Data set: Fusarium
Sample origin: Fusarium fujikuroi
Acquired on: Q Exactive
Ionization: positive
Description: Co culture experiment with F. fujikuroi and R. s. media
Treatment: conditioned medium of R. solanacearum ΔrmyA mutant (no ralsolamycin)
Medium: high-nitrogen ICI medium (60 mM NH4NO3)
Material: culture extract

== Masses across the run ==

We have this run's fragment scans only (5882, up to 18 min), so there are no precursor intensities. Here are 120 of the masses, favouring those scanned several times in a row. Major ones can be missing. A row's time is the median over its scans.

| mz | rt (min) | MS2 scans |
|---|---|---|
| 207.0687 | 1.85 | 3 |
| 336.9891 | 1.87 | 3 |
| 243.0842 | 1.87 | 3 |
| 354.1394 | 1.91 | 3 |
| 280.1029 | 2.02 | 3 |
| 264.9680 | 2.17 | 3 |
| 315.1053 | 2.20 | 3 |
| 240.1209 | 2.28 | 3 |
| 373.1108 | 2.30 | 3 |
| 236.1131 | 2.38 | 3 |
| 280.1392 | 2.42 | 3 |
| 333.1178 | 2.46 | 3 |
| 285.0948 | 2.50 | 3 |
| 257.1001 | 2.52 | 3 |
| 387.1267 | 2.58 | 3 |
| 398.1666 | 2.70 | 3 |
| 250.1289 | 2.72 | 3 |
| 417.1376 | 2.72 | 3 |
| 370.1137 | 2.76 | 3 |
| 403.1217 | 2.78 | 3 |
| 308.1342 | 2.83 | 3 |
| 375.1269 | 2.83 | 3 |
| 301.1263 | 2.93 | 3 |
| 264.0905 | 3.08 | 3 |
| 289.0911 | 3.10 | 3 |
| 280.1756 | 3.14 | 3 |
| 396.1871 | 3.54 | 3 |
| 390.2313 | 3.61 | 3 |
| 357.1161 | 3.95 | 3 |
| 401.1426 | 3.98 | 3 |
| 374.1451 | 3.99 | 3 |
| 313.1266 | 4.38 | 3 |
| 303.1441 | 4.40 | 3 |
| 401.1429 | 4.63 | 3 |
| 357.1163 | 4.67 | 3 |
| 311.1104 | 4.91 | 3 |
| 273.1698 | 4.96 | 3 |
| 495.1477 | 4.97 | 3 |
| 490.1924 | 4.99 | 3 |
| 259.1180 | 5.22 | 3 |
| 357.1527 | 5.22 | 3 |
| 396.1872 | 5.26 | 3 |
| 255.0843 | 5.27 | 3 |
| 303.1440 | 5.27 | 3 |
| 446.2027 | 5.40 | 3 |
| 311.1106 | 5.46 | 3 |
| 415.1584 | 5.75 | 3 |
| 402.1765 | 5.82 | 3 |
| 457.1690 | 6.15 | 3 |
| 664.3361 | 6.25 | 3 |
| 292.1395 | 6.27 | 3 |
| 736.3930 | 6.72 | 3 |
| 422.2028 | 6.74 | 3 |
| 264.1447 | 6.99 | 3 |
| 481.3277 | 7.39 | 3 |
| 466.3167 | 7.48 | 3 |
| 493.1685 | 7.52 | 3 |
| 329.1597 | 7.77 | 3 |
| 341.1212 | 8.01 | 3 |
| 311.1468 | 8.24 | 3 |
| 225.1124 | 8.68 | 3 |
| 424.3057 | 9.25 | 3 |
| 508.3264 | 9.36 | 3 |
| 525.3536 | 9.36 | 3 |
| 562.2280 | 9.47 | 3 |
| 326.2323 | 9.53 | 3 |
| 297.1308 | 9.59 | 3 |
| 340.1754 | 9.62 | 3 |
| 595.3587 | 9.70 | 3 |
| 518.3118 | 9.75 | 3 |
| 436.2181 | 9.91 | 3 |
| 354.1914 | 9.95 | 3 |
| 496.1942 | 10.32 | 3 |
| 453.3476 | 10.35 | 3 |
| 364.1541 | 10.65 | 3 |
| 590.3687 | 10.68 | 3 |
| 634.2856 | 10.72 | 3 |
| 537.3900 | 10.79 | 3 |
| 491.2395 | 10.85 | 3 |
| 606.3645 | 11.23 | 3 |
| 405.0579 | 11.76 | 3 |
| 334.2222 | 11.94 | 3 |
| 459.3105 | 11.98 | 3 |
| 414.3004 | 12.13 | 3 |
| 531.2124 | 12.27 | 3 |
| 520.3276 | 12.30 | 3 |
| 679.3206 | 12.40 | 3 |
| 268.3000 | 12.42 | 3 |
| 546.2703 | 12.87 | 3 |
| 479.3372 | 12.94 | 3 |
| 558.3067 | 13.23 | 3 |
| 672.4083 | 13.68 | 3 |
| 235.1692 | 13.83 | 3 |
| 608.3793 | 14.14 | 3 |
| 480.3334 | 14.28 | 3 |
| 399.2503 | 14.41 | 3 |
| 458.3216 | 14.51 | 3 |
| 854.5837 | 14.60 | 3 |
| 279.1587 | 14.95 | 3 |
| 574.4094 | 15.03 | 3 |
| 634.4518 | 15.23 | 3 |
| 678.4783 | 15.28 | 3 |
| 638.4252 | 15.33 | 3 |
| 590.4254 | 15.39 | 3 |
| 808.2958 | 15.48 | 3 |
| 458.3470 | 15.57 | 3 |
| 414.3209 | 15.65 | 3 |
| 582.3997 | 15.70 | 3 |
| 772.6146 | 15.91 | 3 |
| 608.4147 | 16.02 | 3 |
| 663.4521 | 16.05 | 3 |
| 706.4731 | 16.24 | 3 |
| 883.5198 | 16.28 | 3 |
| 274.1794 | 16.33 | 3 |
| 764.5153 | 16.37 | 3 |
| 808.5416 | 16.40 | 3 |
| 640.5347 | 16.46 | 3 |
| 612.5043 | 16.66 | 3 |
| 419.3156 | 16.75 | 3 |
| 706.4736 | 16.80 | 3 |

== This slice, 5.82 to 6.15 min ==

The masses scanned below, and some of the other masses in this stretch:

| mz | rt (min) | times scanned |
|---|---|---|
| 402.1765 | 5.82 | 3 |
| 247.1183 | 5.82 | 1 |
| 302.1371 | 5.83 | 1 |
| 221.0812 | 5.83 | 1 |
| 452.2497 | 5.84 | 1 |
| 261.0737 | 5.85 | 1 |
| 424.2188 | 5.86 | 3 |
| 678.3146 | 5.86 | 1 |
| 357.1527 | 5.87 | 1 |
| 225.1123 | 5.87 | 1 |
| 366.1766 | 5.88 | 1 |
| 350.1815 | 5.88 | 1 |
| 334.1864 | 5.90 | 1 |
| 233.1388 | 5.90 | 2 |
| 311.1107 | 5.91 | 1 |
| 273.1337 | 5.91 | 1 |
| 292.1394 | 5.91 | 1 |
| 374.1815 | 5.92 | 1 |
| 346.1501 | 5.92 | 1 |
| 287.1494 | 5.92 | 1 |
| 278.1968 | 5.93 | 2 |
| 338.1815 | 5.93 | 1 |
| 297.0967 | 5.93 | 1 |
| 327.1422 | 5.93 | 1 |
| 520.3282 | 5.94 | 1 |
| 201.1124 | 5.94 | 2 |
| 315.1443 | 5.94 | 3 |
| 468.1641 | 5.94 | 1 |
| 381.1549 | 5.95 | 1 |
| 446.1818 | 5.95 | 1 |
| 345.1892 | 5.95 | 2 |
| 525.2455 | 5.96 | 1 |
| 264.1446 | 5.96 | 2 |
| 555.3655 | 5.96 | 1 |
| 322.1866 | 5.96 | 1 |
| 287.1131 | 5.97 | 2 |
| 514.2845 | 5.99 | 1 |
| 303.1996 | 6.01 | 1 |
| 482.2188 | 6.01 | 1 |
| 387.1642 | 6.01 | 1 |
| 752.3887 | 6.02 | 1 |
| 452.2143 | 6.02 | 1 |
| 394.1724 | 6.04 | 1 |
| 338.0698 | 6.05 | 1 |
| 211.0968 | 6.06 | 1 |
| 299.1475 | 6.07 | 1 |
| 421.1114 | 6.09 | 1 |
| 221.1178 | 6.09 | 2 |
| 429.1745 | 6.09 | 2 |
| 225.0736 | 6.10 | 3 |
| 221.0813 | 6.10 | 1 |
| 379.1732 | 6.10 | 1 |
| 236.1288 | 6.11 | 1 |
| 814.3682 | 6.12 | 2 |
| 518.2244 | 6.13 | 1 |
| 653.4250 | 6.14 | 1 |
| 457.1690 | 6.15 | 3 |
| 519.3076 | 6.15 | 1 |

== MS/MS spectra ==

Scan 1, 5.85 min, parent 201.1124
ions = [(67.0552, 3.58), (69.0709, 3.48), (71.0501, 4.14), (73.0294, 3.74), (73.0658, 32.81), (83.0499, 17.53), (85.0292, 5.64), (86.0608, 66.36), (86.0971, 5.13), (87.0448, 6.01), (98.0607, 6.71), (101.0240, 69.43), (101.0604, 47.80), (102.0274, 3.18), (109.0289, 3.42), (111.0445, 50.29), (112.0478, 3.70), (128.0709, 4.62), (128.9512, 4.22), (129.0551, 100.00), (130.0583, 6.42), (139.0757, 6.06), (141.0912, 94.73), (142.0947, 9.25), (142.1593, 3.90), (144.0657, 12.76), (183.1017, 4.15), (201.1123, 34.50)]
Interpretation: Composition C10H17O4+; not identified further.
Annotated peaks: m/z 71.0501 C4H7O+; m/z 73.0658 C4H9O+; m/z 83.0499 C5H7O+; m/z 85.0292 C4H5O2+; m/z 87.0448 C4H7O2+; m/z 101.0240 C4H5O3+; m/z 101.0604 C5H9O2+; m/z 111.0445 C6H7O2+ (loss of C4H10O2); m/z 129.0551 C6H9O3+ (loss of C4H8O); m/z 139.0757 C8H11O2+ (loss of C2H6O2); m/z 141.0912 C8H13O2+ (loss of C2H4O2); m/z 183.1017 C10H15O3+ (loss of H2O); m/z 201.1123 C10H17O4+ precursor

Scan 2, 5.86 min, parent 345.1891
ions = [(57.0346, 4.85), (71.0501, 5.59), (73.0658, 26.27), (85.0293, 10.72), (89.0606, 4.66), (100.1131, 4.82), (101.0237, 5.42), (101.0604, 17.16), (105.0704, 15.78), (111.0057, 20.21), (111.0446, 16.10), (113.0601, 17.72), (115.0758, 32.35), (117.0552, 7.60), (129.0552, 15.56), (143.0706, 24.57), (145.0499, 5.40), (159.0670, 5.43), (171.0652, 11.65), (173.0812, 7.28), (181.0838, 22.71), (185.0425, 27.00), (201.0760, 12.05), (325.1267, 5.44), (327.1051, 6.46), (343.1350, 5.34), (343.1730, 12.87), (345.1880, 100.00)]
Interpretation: By mass alone: 117.0552 C5H9O3+, 105.0704 C8H9+, 101.0237 C4H5O3+, 100.1131 C6H14N+, 89.0606 C4H9O2+, 85.0293 C4H5O2+, 73.0658 C4H9O+, 71.0501 C4H7O+, 57.0346 C3H5O+.

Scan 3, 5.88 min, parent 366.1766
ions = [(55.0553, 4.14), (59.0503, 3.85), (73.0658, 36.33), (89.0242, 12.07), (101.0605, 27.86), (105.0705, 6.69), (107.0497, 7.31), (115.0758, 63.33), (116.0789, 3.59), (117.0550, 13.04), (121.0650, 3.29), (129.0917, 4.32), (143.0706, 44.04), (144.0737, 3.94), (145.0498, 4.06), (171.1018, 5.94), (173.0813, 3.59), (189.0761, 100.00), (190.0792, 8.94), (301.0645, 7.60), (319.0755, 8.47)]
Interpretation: By mass alone: 117.0550 C5H9O3+, 105.0705 C8H9+, 101.0605 C5H9O2+, 89.0242 C3H5O3+, 73.0658 C4H9O+.

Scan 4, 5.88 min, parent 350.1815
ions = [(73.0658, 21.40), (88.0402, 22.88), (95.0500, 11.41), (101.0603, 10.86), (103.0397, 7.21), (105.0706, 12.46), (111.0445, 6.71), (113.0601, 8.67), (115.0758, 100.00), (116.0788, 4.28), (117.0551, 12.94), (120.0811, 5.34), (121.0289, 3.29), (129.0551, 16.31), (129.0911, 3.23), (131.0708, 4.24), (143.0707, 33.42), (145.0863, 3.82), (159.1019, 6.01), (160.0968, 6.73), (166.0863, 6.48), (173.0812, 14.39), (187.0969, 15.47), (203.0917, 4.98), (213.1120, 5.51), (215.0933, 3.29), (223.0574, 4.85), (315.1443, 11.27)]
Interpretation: Tentative composition C15H28NO8+.
Annotated peaks: m/z 73.0658 C4H9O+; m/z 95.0500 C6H7O+; m/z 101.0603 C5H9O2+; m/z 103.0397 C4H7O3+; m/z 105.0706 C8H9+; m/z 111.0445 C6H7O2+; m/z 113.0601 C6H9O2+; m/z 115.0758 C6H11O2+; m/z 117.0551 C5H9O3+; m/z 129.0551 C6H9O3+; m/z 131.0708 C6H11O3+; m/z 159.1019 C8H15O3+; m/z 160.0968 C7H14NO3+; m/z 166.0863 C9H12NO2+; m/z 173.0812 C8H13O4+; m/z 187.0969 C9H15O4+; m/z 203.0917 C9H15O5+; m/z 213.1120 C11H17O4+; m/z 315.1443 C15H23O7+ (loss of H2O + NH3)

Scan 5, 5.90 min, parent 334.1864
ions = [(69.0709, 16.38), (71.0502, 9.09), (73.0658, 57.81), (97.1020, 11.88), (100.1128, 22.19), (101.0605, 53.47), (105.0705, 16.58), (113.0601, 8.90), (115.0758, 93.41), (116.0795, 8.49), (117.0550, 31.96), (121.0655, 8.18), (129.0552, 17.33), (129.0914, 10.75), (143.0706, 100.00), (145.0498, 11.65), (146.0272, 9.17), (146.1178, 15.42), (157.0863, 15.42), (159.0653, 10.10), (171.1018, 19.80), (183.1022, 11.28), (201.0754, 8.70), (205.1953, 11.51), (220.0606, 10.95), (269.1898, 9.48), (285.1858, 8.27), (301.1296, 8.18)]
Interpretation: Tentative composition C15H28NO7+.
Annotated peaks: m/z 69.0709 C5H9+; m/z 71.0502 C4H7O+; m/z 73.0658 C4H9O+; m/z 97.1020 C7H13+; m/z 101.0605 C5H9O2+; m/z 105.0705 C8H9+; m/z 113.0601 C6H9O2+; m/z 115.0758 C6H11O2+; m/z 117.0550 C5H9O3+; m/z 121.0655 C8H9O+; m/z 129.0552 C6H9O3+; m/z 129.0914 C7H13O2+; m/z 145.0498 C6H9O4+; m/z 157.0863 C8H13O3+; m/z 159.0653 C7H11O4+; m/z 171.1018 C9H15O3+; m/z 183.1022 C10H15O3+; m/z 201.0754 C9H13O5+

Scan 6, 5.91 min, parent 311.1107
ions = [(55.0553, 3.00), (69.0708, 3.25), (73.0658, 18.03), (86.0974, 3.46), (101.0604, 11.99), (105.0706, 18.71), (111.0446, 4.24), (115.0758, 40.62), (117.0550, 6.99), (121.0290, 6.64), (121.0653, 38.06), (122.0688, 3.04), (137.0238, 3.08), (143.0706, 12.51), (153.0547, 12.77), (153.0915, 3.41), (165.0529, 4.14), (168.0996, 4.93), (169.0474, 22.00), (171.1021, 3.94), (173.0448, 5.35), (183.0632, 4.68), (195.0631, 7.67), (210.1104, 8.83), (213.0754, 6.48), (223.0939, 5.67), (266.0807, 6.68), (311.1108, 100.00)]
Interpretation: Losses from the precursor: C6H10O4 to 165.0529. By mass alone: 117.0550 C5H9O3+, 105.0706 C8H9+, 101.0604 C5H9O2+, 86.0974 C5H12N+, 73.0658 C4H9O+, 69.0708 C5H9+, 55.0553 C4H7+. Formula candidates: C13H20NaO7+ 0.18.

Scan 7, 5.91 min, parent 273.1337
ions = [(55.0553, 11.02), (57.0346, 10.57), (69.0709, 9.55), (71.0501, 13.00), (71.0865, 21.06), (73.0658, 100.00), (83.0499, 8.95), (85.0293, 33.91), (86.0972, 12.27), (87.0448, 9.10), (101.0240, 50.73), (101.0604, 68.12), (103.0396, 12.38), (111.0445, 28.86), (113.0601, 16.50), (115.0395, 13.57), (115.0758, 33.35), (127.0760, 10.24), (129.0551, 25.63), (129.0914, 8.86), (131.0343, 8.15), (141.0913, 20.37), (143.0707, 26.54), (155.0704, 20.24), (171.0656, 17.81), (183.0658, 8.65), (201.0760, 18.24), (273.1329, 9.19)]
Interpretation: Losses from the precursor: C5H8O4 to 141.0913, C6H10O4 to 127.0760. By mass alone: 115.0395 C5H7O3+, 103.0396 C4H7O3+, 101.0604 C5H9O2+, 101.0240 C4H5O3+, 87.0448 C4H7O2+, 86.0972 C5H12N+, 85.0293 C4H5O2+, 83.0499 C5H7O+, 73.0658 C4H9O+, 71.0865 C5H11+, 71.0501 C4H7O+, 69.0709 C5H9+, 57.0346 C3H5O+, 55.0553 C4H7+.

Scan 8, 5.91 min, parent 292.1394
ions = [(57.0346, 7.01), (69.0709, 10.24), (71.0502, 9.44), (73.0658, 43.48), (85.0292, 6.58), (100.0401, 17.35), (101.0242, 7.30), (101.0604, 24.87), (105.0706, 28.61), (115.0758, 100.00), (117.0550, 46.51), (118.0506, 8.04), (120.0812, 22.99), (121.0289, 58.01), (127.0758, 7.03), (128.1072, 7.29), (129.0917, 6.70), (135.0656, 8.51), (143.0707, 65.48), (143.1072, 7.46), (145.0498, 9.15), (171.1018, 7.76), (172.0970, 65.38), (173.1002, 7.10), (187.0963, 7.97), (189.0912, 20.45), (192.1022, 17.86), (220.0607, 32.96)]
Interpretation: Formula candidates: C12H22NO7+ 0.70. Under C12H22NO7+: peaks explained: 192.1022 C11H14NO2+, 187.0963 C9H15O4+, 172.0970 C8H14NO3+, 171.1018 C9H15O3+, 145.0498 C6H9O4+, 143.1072 C8H15O2+, 135.0656 C5H11O4+, 129.0917 C7H13O2+, 128.1072 C7H14NO+, 127.0758 C7H11O2+, 121.0289 C7H5O2+, 120.0812 C8H10N+, 118.0506 C4H8NO3+, 117.0550 C5H9O3+, 115.0758 C6H11O2+, 105.0706 C8H9+, 101.0604 C5H9O2+, 101.0242 C4H5O3+, 100.0401 C4H6NO2+, 85.0292 C4H5O2+, 73.0658 C4H9O+, 71.0502 C4H7O+, 69.0709 C5H9+, 57.0346 C3H5O+.

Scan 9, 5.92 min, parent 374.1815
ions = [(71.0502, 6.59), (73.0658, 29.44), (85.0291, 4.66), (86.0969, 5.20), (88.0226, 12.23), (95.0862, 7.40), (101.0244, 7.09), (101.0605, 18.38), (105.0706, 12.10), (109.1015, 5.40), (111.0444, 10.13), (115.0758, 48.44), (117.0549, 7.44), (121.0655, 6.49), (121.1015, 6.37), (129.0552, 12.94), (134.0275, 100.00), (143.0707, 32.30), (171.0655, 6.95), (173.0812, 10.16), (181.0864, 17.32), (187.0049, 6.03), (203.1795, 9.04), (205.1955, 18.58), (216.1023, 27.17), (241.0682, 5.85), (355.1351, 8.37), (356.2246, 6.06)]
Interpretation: By mass alone: 121.1015 C9H13+, 117.0549 C5H9O3+, 109.1015 C8H13+, 105.0706 C8H9+, 101.0605 C5H9O2+, 101.0244 C4H5O3+, 95.0862 C7H11+, 86.0969 C5H12N+, 73.0658 C4H9O+, 71.0502 C4H7O+. Formula candidates: C18H32NO3S2+ 0.12.

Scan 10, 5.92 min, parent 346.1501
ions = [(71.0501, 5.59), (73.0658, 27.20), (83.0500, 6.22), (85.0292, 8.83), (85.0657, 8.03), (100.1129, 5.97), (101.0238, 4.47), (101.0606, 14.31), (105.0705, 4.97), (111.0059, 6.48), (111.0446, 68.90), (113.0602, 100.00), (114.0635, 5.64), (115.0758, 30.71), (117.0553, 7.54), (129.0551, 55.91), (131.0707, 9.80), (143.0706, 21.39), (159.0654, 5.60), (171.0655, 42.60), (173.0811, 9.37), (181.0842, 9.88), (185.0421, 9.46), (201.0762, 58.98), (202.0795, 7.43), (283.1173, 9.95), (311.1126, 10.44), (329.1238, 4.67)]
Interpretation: Precursor ion composition C15H24NO8+; no structure assigned.
Annotated peaks: m/z 71.0501 C4H7O+; m/z 73.0658 C4H9O+; m/z 83.0500 C5H7O+; m/z 85.0292 C4H5O2+; m/z 85.0657 C5H9O+; m/z 101.0238 C4H5O3+; m/z 101.0606 C5H9O2+; m/z 105.0705 C8H9+; m/z 111.0446 C6H7O2+; m/z 113.0602 C6H9O2+; m/z 115.0758 C6H11O2+; m/z 117.0553 C5H9O3+; m/z 129.0551 C6H9O3+; m/z 131.0707 C6H11O3+; m/z 159.0654 C7H11O4+; m/z 171.0655 C8H11O4+; m/z 173.0811 C8H13O4+; m/z 201.0762 C9H13O5+; m/z 283.1173 C14H19O6+ (loss of CH5NO2); m/z 311.1126 C15H19O7+ (loss of H2O + NH3); m/z 329.1238 C15H21O8+ (loss of NH3)

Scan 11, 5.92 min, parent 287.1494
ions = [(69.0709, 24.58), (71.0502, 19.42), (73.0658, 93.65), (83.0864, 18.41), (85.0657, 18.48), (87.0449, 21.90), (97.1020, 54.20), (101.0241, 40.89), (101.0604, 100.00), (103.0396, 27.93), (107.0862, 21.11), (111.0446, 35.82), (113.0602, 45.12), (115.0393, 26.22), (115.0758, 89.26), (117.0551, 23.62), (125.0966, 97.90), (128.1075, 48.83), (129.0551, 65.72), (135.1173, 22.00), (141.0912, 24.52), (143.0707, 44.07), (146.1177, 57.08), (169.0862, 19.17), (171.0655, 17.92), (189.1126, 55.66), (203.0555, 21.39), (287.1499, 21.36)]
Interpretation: Losses from the precursor: C6H10O4 to 141.0912, C6H10O5 to 125.0966, C6H12O6 to 107.0862. By mass alone: 135.1173 C10H15+, 117.0551 C5H9O3+, 115.0393 C5H7O3+, 107.0862 C8H11+, 103.0396 C4H7O3+, 101.0604 C5H9O2+, 101.0241 C4H5O3+, 97.1020 C7H13+, 87.0449 C4H7O2+, 85.0657 C5H9O+, 83.0864 C6H11+, 73.0658 C4H9O+, 71.0502 C4H7O+, 69.0709 C5H9+.

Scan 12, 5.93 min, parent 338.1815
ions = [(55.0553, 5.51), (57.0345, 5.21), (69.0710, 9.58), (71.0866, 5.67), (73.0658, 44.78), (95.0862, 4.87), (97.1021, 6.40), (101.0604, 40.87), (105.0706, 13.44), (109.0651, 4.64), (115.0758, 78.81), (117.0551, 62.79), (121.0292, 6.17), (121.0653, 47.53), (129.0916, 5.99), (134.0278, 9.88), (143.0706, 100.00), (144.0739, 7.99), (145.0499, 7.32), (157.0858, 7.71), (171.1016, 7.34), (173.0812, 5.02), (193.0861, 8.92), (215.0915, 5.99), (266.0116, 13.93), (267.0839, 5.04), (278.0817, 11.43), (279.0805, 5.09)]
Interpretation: Formula candidates: C14H28NO8+ 0.64. If right, neutral C14H24O8, [M+NH4]+. Under C14H28NO8+: peaks explained: 193.0861 C11H13O3+, 173.0812 C8H13O4+, 171.1016 C9H15O3+, 157.0858 C8H13O3+, 145.0499 C6H9O4+, 129.0916 C7H13O2+, 121.0653 C8H9O+, 121.0292 C7H5O2+, 117.0551 C5H9O3+, 115.0758 C6H11O2+, 109.0651 C7H9O+, 105.0706 C8H9+, 101.0604 C5H9O2+, 97.1021 C7H13+, 95.0862 C7H11+, 73.0658 C4H9O+, 71.0866 C5H11+, 69.0710 C5H9+, 57.0345 C3H5O+, 55.0553 C4H7+.

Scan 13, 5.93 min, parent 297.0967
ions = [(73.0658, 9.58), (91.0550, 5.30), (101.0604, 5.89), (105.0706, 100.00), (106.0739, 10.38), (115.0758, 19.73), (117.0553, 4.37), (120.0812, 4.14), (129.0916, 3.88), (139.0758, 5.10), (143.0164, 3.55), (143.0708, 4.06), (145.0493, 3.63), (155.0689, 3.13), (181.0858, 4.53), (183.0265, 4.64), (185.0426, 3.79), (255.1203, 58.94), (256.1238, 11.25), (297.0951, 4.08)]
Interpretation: Tentative composition C14H17O7+.
Annotated peaks: m/z 73.0658 C4H9O+; m/z 91.0550 C7H7+; m/z 101.0604 C5H9O2+; m/z 105.0706 C8H9+; m/z 115.0758 C6H11O2+; m/z 117.0553 C5H9O3+; m/z 139.0758 C8H11O2+; m/z 181.0858 C10H13O3+; m/z 297.0951 C14H17O7+ precursor

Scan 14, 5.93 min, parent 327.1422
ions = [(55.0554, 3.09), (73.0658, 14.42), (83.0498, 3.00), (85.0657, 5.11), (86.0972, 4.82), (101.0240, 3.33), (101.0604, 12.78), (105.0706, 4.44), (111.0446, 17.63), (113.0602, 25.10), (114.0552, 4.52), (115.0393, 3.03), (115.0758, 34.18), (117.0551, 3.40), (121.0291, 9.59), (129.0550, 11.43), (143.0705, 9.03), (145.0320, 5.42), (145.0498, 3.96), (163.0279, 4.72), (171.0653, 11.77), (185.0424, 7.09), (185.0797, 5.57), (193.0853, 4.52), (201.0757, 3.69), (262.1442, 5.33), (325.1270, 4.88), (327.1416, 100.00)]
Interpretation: By mass alone: 117.0551 C5H9O3+, 115.0393 C5H7O3+, 114.0552 C5H8NO2+, 105.0706 C8H9+, 101.0604 C5H9O2+, 101.0240 C4H5O3+, 86.0972 C5H12N+, 85.0657 C5H9O+, 83.0498 C5H7O+, 73.0658 C4H9O+, 55.0554 C4H7+.

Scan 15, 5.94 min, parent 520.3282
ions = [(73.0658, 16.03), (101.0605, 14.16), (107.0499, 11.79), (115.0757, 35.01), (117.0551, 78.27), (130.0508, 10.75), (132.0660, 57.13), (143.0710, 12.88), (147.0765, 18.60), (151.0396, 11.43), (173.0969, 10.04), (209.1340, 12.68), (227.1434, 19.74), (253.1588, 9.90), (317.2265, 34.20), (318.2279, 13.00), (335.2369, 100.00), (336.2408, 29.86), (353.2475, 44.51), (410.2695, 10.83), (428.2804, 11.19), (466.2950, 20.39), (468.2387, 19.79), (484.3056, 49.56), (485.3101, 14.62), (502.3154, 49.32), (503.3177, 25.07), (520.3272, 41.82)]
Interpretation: By mass alone: 147.0765 C5H11N2O3+, 132.0660 C5H10NO3+, 130.0508 C5H8NO3+, 117.0551 C5H9O3+, 107.0499 C7H7O+, 101.0605 C5H9O2+, 73.0658 C4H9O+.

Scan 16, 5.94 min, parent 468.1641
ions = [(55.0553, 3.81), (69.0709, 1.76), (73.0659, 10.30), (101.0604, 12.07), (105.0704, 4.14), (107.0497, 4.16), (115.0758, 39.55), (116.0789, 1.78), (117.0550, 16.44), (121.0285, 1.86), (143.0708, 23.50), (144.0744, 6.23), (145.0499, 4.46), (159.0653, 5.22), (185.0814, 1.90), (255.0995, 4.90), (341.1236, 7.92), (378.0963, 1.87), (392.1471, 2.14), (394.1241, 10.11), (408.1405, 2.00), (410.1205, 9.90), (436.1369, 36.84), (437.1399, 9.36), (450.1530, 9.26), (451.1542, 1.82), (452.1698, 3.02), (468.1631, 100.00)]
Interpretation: Tentative composition C23H27NNaO8+. This ion alone may not settle the call.
Annotated peaks: m/z 55.0553 C4H7+; m/z 69.0709 C5H9+; m/z 73.0659 C4H9O+; m/z 101.0604 C5H9O2+; m/z 105.0704 C8H9+; m/z 107.0497 C7H7O+; m/z 115.0758 C6H11O2+; m/z 117.0550 C5H9O3+; m/z 121.0285 C7H5O2+; m/z 145.0499 C6H9O4+; m/z 159.0653 C7H11O4+; m/z 185.0814 C9H13O4+; m/z 255.0995 C14H16NaO3+; m/z 392.1471 C21H23NNaO5+ (loss of C2H4O3); m/z 410.1205 C20H21NNaO7+ (loss of C3H6O); m/z 436.1369 C22H23NNaO7+ (loss of CH4O); m/z 450.1530 C23H25NNaO7+ (loss of H2O); m/z 468.1631 C23H27NNaO8+ precursor

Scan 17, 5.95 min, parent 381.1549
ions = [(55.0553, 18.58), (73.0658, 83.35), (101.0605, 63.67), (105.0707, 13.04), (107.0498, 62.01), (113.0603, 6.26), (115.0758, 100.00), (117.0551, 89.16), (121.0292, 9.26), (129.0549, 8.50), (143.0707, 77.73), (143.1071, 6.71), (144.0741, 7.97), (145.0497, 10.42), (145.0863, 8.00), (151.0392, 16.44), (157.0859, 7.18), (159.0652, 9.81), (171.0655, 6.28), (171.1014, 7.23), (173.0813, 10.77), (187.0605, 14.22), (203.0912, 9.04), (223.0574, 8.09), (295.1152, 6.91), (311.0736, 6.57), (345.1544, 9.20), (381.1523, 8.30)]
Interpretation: Formula candidates: C19H25O8+ 0.76. If right, neutral C19H24O8, [M+H]+. Under C19H25O8+: assigned ions: 203.0912 C9H15O5+, 187.0605 C8H11O5+, 173.0813 C8H13O4+, 171.1014 C9H15O3+, 171.0655 C8H11O4+, 159.0652 C7H11O4+, 157.0859 C8H13O3+, 151.0392 C8H7O3+, 145.0863 C7H13O3+, 145.0497 C6H9O4+, 143.1071 C8H15O2+, 129.0549 C6H9O3+, 121.0292 C7H5O2+, 117.0551 C5H9O3+, 115.0758 C6H11O2+, 113.0603 C6H9O2+, 107.0498 C7H7O+, 105.0707 C8H9+, 101.0605 C5H9O2+, 73.0658 C4H9O+, 55.0553 C4H7+.

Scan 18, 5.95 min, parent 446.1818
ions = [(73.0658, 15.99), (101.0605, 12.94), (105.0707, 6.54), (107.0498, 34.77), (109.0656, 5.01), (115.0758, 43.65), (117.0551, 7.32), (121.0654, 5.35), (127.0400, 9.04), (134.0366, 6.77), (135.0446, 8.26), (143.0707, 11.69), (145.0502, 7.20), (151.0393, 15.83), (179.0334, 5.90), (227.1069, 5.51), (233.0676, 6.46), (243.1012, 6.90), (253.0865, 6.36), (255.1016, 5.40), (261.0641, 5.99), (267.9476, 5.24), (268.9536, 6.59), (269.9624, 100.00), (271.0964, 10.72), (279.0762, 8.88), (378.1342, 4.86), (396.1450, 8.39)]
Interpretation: Tentative composition C23H28NO8+. This scan alone may not settle the call.
Annotated peaks: m/z 73.0658 C4H9O+; m/z 101.0605 C5H9O2+; m/z 105.0707 C8H9+; m/z 107.0498 C7H7O+; m/z 109.0656 C7H9O+; m/z 115.0758 C6H11O2+; m/z 117.0551 C5H9O3+; m/z 121.0654 C8H9O+; m/z 127.0400 C6H7O3+; m/z 135.0446 C8H7O2+; m/z 145.0502 C6H9O4+; m/z 151.0393 C8H7O3+; m/z 179.0334 C9H7O4+; m/z 227.1069 C15H15O2+; m/z 233.0676 C9H13O7+; m/z 243.1012 C15H15O3+; m/z 253.0865 C16H13O3+; m/z 255.1016 C16H15O3+; m/z 271.0964 C16H15O4+; m/z 378.1342 C22H20NO5+; m/z 396.1450 C22H22NO6+

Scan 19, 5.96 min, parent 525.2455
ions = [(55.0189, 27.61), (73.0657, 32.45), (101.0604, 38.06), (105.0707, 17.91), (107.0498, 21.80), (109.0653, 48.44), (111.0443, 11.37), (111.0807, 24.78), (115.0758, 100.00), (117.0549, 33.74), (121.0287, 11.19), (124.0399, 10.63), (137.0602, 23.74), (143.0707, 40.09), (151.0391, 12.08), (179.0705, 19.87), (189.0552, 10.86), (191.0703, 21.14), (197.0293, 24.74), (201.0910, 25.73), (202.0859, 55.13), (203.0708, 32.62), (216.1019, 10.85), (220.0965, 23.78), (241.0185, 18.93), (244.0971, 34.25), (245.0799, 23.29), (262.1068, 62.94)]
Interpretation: By mass alone: 117.0549 C5H9O3+, 105.0707 C8H9+, 101.0604 C5H9O2+, 73.0657 C4H9O+, 55.0189 C3H3O+.

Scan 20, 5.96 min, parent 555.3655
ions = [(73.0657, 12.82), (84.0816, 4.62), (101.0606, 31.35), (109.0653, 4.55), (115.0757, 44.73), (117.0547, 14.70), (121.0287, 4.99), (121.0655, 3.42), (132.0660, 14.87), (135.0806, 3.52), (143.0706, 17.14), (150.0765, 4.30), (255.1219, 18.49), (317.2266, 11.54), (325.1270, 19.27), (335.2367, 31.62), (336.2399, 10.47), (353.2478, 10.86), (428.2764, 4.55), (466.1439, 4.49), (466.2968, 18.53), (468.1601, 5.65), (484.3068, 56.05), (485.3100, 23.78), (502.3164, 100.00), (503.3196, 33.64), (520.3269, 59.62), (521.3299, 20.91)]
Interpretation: Likely formula C29H47NO8 ([M+NH4]+, ion C29H51N2O8+). Likely class: Steroids and steroid derivatives.
Annotated peaks: m/z 73.0657 C4H9O+; m/z 84.0816 C5H10N+; m/z 101.0606 C5H9O2+; m/z 109.0653 C7H9O+; m/z 115.0757 C6H11O2+; m/z 117.0547 C5H9O3+; m/z 121.0287 C7H5O2+; m/z 132.0660 C5H10NO3+; m/z 150.0765 C5H12NO4+; m/z 466.2968 C29H40NO4+; m/z 484.3068 C29H42NO5+; m/z 502.3164 C29H44NO6+ (loss of 2 H2O + NH3); m/z 520.3269 C29H46NO7+ (loss of H2O + NH3)
Chance of each structure for C29H47NO8 [M+NH4]+: CC(CCC(=O)NCC(=O)OCC(O)CO)C1CCC2C3C(=O)CC4CC(O)CCC4(C)C3CC(O)C12C (in silico) (16%); none of these (84%)

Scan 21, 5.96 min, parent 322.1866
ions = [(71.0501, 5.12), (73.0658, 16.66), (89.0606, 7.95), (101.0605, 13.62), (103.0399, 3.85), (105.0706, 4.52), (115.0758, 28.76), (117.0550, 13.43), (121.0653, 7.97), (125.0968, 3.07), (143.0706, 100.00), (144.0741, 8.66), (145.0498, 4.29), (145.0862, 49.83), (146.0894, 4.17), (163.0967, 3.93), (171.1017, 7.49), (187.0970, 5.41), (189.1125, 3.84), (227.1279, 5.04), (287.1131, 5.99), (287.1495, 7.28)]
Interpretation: Likely formula C14H24O7 ([M+NH4]+, ion C14H28NO7+).
Annotated peaks: m/z 71.0501 C4H7O+; m/z 73.0658 C4H9O+; m/z 89.0606 C4H9O2+; m/z 101.0605 C5H9O2+; m/z 105.0706 C8H9+; m/z 115.0758 C6H11O2+; m/z 117.0550 C5H9O3+; m/z 121.0653 C8H9O+; m/z 145.0498 C6H9O4+; m/z 145.0862 C7H13O3+; m/z 171.1017 C9H15O3+; m/z 187.0970 C9H15O4+; m/z 227.1279 C12H19O4+; m/z 287.1495 C14H23O6+ (loss of H2O + NH3)

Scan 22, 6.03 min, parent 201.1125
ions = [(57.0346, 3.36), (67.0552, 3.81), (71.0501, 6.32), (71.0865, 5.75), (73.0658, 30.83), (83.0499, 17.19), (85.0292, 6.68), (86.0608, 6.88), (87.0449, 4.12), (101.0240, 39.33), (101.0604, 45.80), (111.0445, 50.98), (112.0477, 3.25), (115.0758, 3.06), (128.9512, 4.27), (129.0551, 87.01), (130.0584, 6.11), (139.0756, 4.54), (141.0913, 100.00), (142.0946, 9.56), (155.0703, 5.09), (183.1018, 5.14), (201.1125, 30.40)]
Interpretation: Composition C10H17O4+; not identified further.
Annotated peaks: m/z 71.0501 C4H7O+; m/z 71.0865 C5H11+; m/z 73.0658 C4H9O+; m/z 83.0499 C5H7O+; m/z 85.0292 C4H5O2+; m/z 87.0449 C4H7O2+; m/z 101.0240 C4H5O3+; m/z 101.0604 C5H9O2+; m/z 111.0445 C6H7O2+ (loss of C4H10O2); m/z 129.0551 C6H9O3+ (loss of C4H8O); m/z 139.0756 C8H11O2+ (loss of C2H6O2); m/z 141.0913 C8H13O2+ (loss of C2H4O2); m/z 155.0703 C8H11O3+ (loss of C2H6O); m/z 183.1018 C10H15O3+ (loss of H2O); m/z 201.1125 C10H17O4+ precursor

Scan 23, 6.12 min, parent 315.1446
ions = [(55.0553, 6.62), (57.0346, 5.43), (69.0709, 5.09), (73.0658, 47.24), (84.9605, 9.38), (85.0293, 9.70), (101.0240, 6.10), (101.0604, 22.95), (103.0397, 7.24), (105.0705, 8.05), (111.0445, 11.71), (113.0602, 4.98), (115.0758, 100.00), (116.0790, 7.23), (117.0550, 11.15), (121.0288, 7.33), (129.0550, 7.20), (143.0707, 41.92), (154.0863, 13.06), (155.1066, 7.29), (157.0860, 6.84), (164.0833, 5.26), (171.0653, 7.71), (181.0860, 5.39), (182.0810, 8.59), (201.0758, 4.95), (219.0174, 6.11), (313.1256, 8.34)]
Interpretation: Formula candidates: C15H23O7+ 0.54; C16H19N4O3+ 0.45. If right, neutral C15H22O7, [M+H]+. Under C15H23O7+: peaks explained: 201.0758 C9H13O5+, 181.0860 C10H13O3+, 171.0653 C8H11O4+, 157.0860 C8H13O3+, 155.1066 C9H15O2+, 129.0550 C6H9O3+, 121.0288 C7H5O2+, 117.0550 C5H9O3+, 115.0758 C6H11O2+, 113.0602 C6H9O2+, 111.0445 C6H7O2+, 105.0705 C8H9+, 103.0397 C4H7O3+, 101.0604 C5H9O2+, 101.0240 C4H5O3+, 85.0293 C4H5O2+, 73.0658 C4H9O+, 69.0709 C5H9+, 57.0346 C3H5O+, 55.0553 C4H7+.

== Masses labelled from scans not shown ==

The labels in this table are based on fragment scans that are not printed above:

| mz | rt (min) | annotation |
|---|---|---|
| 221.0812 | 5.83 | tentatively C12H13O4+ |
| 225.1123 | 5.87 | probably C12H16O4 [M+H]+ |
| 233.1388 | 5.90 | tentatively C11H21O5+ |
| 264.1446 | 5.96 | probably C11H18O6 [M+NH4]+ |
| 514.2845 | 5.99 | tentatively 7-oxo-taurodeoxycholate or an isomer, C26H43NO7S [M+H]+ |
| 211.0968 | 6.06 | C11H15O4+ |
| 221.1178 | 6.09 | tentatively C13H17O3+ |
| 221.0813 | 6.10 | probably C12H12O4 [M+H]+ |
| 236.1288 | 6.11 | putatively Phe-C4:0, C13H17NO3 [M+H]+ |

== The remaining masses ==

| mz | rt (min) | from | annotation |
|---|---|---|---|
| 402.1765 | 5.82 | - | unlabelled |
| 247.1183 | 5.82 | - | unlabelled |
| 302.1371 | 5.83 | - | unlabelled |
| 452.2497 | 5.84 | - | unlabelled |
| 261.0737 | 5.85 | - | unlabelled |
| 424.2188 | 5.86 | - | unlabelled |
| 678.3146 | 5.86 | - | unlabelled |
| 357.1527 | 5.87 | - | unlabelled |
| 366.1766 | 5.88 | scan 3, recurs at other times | unlabelled (perhaps background, or a peak's tail) |
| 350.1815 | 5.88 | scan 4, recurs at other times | tentatively C15H28NO8+ (perhaps background, or a peak's tail) |
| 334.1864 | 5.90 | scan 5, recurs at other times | tentatively C15H28NO7+ (perhaps background, or a peak's tail) |
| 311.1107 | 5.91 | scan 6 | unlabelled |
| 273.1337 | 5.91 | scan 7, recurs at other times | unlabelled (perhaps background, or a peak's tail) |
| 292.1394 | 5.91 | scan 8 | unlabelled |
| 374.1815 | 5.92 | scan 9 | unlabelled |
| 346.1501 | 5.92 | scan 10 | C15H24NO8+ |
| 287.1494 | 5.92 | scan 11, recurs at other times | unlabelled (perhaps background, or a peak's tail) |
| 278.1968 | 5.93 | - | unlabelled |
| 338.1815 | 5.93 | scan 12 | unlabelled |
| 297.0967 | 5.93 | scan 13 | tentatively C14H17O7+ |
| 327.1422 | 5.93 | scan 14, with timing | probably [M+Na]+ of the molecule that gives 322.1866 (C14H24O7) |
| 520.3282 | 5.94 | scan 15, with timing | probably [M+H-H2O]+ of the molecule that gives 555.3655 (C29H47NO8) |
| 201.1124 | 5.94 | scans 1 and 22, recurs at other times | C10H17O4+ (perhaps background, or a peak's tail) |
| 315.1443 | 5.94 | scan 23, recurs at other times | unlabelled (perhaps background, or a peak's tail) |
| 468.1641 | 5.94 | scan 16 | tentatively C23H27NNaO8+ |
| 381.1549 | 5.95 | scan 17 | unlabelled |
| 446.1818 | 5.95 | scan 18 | tentatively C23H28NO8+ |
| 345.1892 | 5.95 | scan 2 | unlabelled |
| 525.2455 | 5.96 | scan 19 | unlabelled |
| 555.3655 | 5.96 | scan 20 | probably C29H47NO8 [M+NH4]+ |
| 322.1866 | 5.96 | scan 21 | probably C14H24O7 [M+NH4]+ |
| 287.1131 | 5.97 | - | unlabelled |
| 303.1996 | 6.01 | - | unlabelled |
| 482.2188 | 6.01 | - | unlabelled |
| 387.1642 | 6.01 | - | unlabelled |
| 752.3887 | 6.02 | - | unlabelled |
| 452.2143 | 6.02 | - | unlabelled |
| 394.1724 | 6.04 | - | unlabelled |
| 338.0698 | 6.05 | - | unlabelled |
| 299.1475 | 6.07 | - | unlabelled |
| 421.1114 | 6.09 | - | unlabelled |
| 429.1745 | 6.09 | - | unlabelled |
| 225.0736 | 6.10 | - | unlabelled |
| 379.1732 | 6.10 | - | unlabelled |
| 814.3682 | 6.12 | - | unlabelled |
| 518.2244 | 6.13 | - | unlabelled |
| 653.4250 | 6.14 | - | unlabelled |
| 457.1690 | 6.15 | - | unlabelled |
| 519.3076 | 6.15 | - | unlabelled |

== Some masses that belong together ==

- At 5.96 min, 2 masses probably come from one molecule, C29H47NO8: 555.3655 [M+NH4]+ and 520.3282 [M+H-H2O]+.
- At 5.96 min, 2 masses probably come from one molecule, C14H24O7: 322.1866 [M+NH4]+ and 327.1422 [M+Na]+.